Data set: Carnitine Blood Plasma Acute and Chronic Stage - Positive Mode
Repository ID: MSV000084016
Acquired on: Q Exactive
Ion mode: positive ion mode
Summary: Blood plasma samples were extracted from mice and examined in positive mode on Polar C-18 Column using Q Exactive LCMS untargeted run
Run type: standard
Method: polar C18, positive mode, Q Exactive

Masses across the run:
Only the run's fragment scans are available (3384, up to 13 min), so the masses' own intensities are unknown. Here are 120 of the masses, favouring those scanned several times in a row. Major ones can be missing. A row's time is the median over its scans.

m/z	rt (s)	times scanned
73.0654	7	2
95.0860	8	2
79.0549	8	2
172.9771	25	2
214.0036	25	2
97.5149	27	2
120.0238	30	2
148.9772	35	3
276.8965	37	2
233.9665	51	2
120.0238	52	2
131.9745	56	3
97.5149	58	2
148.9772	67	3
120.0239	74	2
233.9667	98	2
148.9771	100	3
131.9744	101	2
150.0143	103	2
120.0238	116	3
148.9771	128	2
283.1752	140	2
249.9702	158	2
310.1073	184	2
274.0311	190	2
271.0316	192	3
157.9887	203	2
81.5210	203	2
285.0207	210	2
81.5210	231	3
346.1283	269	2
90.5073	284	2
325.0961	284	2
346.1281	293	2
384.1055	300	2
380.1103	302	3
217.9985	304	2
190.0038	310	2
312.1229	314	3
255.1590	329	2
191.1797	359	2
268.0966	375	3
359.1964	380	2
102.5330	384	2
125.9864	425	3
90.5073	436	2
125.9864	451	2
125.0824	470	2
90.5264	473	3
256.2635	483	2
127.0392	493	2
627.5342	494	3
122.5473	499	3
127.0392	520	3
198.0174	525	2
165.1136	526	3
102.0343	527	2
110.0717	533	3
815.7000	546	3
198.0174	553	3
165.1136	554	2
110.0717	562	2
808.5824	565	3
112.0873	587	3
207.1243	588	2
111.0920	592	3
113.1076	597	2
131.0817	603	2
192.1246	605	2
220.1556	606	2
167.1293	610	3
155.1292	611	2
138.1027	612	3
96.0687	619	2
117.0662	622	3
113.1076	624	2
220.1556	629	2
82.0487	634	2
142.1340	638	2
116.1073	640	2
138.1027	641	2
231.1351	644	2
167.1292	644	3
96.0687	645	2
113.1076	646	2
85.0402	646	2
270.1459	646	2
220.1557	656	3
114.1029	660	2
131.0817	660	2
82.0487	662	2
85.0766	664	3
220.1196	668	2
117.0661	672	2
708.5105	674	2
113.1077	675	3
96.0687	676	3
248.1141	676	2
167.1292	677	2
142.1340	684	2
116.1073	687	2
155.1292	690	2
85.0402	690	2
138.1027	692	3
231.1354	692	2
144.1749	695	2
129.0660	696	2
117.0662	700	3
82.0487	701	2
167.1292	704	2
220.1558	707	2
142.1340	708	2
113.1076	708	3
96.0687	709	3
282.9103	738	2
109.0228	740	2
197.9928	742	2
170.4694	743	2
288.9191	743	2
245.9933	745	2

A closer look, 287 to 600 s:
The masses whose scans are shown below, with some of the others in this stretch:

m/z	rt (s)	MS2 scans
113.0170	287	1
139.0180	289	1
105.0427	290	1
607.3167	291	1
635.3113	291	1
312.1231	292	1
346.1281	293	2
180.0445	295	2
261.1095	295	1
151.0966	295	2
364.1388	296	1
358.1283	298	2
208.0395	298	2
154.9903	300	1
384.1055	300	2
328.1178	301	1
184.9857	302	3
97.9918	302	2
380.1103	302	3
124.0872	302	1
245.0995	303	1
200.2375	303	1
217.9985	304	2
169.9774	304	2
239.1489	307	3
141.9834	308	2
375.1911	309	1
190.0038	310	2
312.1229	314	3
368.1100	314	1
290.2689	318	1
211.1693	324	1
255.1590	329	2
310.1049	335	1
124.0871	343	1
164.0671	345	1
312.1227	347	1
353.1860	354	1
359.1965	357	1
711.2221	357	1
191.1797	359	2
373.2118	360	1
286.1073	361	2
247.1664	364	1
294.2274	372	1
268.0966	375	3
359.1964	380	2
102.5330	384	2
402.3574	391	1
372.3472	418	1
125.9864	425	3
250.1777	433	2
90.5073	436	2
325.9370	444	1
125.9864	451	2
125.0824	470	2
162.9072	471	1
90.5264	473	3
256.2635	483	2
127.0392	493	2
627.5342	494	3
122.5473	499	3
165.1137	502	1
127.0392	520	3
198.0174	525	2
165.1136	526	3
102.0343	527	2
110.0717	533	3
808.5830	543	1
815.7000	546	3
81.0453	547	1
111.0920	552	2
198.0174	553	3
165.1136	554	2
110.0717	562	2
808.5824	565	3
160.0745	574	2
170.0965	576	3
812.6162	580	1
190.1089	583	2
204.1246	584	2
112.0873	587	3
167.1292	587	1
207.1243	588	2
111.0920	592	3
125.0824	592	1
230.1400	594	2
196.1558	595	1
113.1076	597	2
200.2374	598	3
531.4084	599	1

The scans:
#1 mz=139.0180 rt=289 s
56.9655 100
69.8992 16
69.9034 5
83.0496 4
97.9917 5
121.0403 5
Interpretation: Reads as calcium adduct ion (CaC4H7N2O+). A better scan would help confirm this. Confidence 0.90.

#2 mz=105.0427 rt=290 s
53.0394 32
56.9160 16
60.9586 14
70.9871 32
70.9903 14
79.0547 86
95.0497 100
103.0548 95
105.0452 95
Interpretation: Formula: undetermined. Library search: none.

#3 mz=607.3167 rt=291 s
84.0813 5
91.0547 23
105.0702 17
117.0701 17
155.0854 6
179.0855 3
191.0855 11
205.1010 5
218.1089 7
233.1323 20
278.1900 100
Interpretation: By mass alone: 155.0854 C12H11+, 117.0701 C9H9+, 105.0702 C8H9+, 91.0547 C7H7+, 84.0813 C5H10N+. Formula: undetermined. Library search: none.

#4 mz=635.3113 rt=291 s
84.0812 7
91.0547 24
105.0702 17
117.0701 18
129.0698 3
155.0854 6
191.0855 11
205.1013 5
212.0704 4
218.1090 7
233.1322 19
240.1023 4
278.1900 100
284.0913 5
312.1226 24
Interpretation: By mass alone: 155.0854 C12H11+, 117.0701 C9H9+, 105.0702 C8H9+, 91.0547 C7H7+, 84.0812 C5H10N+. Formula: undetermined. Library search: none.

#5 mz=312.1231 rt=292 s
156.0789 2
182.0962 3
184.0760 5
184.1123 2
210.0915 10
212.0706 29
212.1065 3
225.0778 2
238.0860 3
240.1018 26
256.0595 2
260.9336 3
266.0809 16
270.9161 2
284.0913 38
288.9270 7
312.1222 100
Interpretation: Fragment formulas: 240.1018 C15H14NO2+, 212.0706 C13H10NO2+, 210.0915 C14H12NO+, 184.1123 C13H14N+, 184.0760 C12H10NO+, 182.0962 C13H12N+. C18H18NO4+; most likely C18H17NO4 as [M+H]+. No structure assigned. Confidence 0.83.
Structure candidates for C18H17NO4 [M+H]+, most likely first: CCOC(=O)c1oc2c(c1C)c(=O)n1c3c(cccc23)CCC1 (in silico): 0.10; none of these: 0.90

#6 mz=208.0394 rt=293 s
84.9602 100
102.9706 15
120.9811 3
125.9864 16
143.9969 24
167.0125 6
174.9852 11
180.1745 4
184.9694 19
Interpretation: Reads as calcium adduct ion (CaC7H10N3O2+). Confidence 0.66.

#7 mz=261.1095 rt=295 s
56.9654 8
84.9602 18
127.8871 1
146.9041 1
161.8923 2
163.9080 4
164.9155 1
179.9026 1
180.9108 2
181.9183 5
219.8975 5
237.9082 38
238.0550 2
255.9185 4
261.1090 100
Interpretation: Reads as inorganic or metal-containing ion. Confidence 0.80.

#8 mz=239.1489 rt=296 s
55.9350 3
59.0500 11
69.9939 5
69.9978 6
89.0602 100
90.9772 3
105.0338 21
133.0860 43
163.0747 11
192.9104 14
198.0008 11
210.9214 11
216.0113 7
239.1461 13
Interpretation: Fragment formulas: 133.0860 C6H13O3+, 105.0338 C7H5O+, 89.0602 C4H9O2+. Tentatively pentaethylene glycol, OCCOCCOCCOCCOCCO or a related isomer (C10H22O6, [M+H]+). Confidence 0.70. Class: Organooxygen compounds.
Structure candidates for C10H22O6 [M+H]+, most likely first: pentaethylene glycol, OCCOCCOCCOCCOCCO: 0.46; none of these: 0.54

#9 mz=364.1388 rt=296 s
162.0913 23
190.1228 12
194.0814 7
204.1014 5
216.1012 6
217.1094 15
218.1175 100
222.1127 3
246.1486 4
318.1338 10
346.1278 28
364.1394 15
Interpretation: Assigned ions: 218.1175 C13H16NO2+, 190.1228 C12H16NO+, 162.0913 C10H12NO+. C18H22NO7+; most likely C18H21NO7 as [M+H]+. No structure assigned. Confidence 0.71.

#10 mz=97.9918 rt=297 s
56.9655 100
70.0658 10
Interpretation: Reads as inorganic or metal-containing ion. Confidence 0.80.

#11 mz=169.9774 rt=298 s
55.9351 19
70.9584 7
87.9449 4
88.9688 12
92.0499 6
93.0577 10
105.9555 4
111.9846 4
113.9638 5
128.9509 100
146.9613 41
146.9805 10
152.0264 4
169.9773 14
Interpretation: Reads as inorganic or metal-containing ion. Confidence 0.80.

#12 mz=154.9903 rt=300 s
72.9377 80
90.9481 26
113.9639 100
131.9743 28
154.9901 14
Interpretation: Reads as inorganic or metal-containing ion. Confidence 0.80.

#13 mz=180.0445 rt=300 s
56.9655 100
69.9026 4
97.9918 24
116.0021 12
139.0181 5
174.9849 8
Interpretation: Reads as calcium adduct ion (CaC6H10N3O+). Confidence 0.59.

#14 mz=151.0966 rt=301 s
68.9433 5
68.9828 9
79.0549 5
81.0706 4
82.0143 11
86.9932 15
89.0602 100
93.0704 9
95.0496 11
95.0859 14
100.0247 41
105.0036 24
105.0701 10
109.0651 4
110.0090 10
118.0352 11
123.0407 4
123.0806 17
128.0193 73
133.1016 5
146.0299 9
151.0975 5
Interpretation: Fragments: 89.0602 C4H9O2+, 79.0549 C6H7+. [M+H]+ of C6H14O4, probably Triethylene glycol, OCCOCCOCCO. Much of the strong signal is not assigned to this ion.

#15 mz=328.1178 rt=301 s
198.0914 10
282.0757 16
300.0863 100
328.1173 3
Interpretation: C18H18NO5+; most likely C18H17NO5 as [M+H]+. No structure assigned.

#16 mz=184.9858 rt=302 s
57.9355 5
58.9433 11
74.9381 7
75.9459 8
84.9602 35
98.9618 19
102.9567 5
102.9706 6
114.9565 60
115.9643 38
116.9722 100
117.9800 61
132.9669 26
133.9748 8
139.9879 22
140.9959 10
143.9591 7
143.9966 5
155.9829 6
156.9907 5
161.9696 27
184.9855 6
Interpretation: Reads as inorganic or metal-containing ion. Confidence 0.80.

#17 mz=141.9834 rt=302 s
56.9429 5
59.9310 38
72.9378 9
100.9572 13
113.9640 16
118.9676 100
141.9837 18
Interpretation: Reads as inorganic or metal-containing ion. Confidence 0.80.

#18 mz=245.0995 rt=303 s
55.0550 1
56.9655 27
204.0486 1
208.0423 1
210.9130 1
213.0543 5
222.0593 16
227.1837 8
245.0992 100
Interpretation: Ion formula probably C9H18NaO6+. Another ion of the same compound would help confirm this.

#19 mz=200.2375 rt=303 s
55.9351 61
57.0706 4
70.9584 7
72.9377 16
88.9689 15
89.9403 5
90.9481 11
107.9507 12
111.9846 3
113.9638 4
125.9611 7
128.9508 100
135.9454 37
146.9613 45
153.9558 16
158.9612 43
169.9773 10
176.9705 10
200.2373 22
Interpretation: Ion formula probably C13H30N+. This spectrum alone may not be enough to confirm it. Much of the strong signal is not assigned to this ion.

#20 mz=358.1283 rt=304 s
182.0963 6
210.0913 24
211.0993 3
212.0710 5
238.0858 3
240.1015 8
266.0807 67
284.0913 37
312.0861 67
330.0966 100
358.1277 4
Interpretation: Peaks explained: 212.0710 C13H10NO2+, 210.0913 C14H12NO+, 182.0963 C13H12N+. C19H20NO6+; most likely C19H19NO6 as [M+H]+. No structure assigned.

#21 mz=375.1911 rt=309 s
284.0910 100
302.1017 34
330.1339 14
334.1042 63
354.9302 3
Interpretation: Precursor loses C2H7N to 330.1339. Ion formula probably C20H27N2O5+. Much of the strong signal is not assigned to this ion.

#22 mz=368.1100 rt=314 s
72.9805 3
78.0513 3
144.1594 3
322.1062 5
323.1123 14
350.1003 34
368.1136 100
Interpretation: Precursor loses H2O to 350.1003, CH2O2 to 322.1062. Formula: undetermined. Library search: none.

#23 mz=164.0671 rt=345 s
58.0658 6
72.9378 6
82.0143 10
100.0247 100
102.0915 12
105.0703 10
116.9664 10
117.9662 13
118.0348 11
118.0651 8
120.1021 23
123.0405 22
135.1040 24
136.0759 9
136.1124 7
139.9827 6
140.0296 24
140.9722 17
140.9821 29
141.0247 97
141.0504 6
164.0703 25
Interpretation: By mass alone: 105.0703 C8H9+, 58.0658 C3H8N+. Formula: undetermined. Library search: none.

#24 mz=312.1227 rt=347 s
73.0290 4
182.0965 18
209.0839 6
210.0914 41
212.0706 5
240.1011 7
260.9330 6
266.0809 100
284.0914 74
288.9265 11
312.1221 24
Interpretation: Precursor loses C2H4 to 284.0914, C2H6O to 266.0809. Fragment formulas: 212.0706 C13H10NO2+, 210.0914 C14H12NO+, 182.0965 C13H12N+. C18H18NO4+; most likely C18H17NO4 as [M+H]+. No structure assigned.

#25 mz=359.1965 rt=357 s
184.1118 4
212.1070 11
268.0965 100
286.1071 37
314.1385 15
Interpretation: Precursor loses C2H7N to 314.1385. Peaks explained: 314.1385 C18H20NO4+, 212.1070 C14H14NO+, 184.1118 C13H14N+. Ion formula probably C20H27N2O4+. Much of the strong signal is not assigned to this ion.

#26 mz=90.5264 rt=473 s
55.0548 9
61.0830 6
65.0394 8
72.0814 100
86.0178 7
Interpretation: Formula: undetermined. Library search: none.

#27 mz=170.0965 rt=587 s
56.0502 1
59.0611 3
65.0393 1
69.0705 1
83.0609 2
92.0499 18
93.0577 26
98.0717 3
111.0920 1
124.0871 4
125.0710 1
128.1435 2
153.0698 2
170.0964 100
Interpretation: Peaks explained: 153.0698 C12H9+, 92.0499 C6H6N+, 65.0393 C5H5+. Ion formula C12H12N+; adduct and structure open. Confidence 1.00. Class: Benzene and substituted derivatives. May be an in-source fragment.

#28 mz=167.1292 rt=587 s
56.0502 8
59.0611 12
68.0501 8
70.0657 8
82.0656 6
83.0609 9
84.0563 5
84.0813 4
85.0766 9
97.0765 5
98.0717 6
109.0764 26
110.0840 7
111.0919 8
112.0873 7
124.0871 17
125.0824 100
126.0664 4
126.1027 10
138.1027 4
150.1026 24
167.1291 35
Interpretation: Peaks explained: 150.1026 C8H12N3+, 125.0824 C5H9N4+, 124.0871 C6H10N3+, 109.0764 C6H9N2+. Ion formula C8H15N4+; adduct and structure open. Confidence 1.00.

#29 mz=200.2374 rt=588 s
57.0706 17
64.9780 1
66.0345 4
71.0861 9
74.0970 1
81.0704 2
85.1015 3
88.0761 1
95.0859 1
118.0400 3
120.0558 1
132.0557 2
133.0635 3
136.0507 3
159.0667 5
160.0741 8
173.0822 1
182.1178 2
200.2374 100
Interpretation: Assigned ions: 71.0861 C5H11+, 57.0706 C4H9+. Ion formula C13H30N+; adduct and structure open. Confidence 0.97. Class: Organonitrogen compounds.

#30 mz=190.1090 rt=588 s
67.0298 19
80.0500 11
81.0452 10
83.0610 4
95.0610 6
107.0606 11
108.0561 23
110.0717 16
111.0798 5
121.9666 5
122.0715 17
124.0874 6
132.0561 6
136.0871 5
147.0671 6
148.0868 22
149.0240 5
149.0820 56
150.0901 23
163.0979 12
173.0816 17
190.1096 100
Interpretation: Fragment formulas: 149.0820 C7H9N4+, 148.0868 C8H10N3+, 108.0561 C5H6N3+, 67.0298 C3H3N2+. Ion formula C9H12N5+; adduct and structure open. Confidence 0.99.

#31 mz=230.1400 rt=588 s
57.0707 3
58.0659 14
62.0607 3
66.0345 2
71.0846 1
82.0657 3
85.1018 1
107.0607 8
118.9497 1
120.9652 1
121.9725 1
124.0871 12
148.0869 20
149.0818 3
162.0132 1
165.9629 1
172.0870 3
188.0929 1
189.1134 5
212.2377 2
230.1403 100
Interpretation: Fragment formulas: 148.0869 C8H10N3+, 58.0659 C3H8N+. Ion formula C12H16N5+; adduct and structure open. Confidence 1.00.

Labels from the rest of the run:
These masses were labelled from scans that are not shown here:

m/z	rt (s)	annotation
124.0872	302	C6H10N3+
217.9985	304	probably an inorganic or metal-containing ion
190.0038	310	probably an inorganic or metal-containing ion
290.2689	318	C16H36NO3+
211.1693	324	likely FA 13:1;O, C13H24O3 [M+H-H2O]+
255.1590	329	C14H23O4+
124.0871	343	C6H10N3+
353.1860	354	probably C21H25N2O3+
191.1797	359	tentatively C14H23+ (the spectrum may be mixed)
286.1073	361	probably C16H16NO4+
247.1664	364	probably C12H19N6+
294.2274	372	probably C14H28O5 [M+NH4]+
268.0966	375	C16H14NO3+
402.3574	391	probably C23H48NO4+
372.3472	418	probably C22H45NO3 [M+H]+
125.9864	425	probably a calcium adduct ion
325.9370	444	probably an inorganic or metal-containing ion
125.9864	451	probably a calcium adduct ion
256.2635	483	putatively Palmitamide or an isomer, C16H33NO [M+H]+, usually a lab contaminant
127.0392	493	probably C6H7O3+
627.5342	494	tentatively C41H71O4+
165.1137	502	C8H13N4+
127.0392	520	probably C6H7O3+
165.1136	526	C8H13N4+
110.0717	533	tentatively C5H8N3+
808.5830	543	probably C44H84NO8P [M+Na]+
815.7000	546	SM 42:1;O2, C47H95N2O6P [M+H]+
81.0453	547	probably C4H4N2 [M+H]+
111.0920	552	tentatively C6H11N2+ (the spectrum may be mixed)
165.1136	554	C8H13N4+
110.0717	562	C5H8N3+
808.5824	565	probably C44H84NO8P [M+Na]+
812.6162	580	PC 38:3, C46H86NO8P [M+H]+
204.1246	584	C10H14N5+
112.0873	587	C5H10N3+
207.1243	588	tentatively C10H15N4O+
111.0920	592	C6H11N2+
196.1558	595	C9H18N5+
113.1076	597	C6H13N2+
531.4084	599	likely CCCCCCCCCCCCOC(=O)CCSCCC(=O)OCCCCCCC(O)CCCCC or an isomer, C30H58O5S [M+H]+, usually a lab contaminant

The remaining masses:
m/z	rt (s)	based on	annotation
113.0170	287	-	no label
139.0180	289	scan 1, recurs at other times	probably a calcium adduct ion (perhaps background, or a peak's tail)
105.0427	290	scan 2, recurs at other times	no label (perhaps background, or a peak's tail)
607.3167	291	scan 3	no label
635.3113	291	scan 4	no label
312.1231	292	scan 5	probably C18H17NO4 [M+H]+
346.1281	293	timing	probably [M+H-H2O]+ of the molecule that gives 364.1388 (C18H21NO7)
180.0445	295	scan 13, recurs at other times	probably a calcium adduct ion (perhaps background, or a peak's tail)
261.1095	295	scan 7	probably an inorganic or metal-containing ion
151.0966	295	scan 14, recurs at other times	likely Triethylene glycol, C6H14O4 [M+H]+ (the spectrum may be mixed), usually a lab contaminant (perhaps background, or a peak's tail)
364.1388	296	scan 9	probably C18H21NO7 [M+H]+
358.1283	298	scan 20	probably C19H19NO6 [M+H]+
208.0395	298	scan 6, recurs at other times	probably a calcium adduct ion (perhaps background, or a peak's tail)
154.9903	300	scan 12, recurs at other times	probably an inorganic or metal-containing ion (perhaps background, or a peak's tail)
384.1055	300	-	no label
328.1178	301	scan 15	probably C18H17NO5 [M+H]+
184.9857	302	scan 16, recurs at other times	probably an inorganic or metal-containing ion (perhaps background, or a peak's tail)
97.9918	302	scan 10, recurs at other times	probably an inorganic or metal-containing ion (perhaps background, or a peak's tail)
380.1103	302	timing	probably [M+Na]+ of the molecule that gives 358.1283 (C19H19NO6)
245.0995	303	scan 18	tentatively C9H18NaO6+
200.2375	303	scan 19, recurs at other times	tentatively C13H30N+ (the spectrum may be mixed) (perhaps background, or a peak's tail)
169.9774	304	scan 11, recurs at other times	probably an inorganic or metal-containing ion (perhaps background, or a peak's tail)
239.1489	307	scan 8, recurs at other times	tentatively pentaethylene glycol or an isomer, C10H22O6 [M+H]+, usually a lab contaminant (perhaps background, or a peak's tail)
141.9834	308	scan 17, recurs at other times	probably an inorganic or metal-containing ion (perhaps background, or a peak's tail)
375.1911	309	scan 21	tentatively C20H27N2O5+ (the spectrum may be mixed)
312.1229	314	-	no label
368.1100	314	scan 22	no label
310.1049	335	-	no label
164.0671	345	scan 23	no label
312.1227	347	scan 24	probably C18H17NO4 [M+H]+
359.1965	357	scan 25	tentatively C20H27N2O4+ (the spectrum may be mixed)
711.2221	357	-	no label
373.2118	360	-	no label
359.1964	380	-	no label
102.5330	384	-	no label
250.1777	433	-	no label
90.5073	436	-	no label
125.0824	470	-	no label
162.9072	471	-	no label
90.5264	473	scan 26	no label
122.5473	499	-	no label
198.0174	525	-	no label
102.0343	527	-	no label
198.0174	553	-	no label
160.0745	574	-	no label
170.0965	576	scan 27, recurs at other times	C12H12N+ (perhaps background, or a peak's tail)
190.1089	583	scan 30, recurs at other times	C9H12N5+ (perhaps background, or a peak's tail)
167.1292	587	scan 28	C8H15N4+
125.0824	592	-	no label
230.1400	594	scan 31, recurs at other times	C12H16N5+ (perhaps background, or a peak's tail)
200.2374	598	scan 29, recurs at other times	C13H30N+ (perhaps background, or a peak's tail)

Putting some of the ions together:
- At 296 s, 2 masses probably come from one molecule, C18H21NO7: 364.1388 [M+H]+ and 346.1281 [M+H-H2O]+.
- At 298 s, 2 masses probably come from one molecule, C19H19NO6: 358.1283 [M+H]+ and 380.1103 [M+Na]+.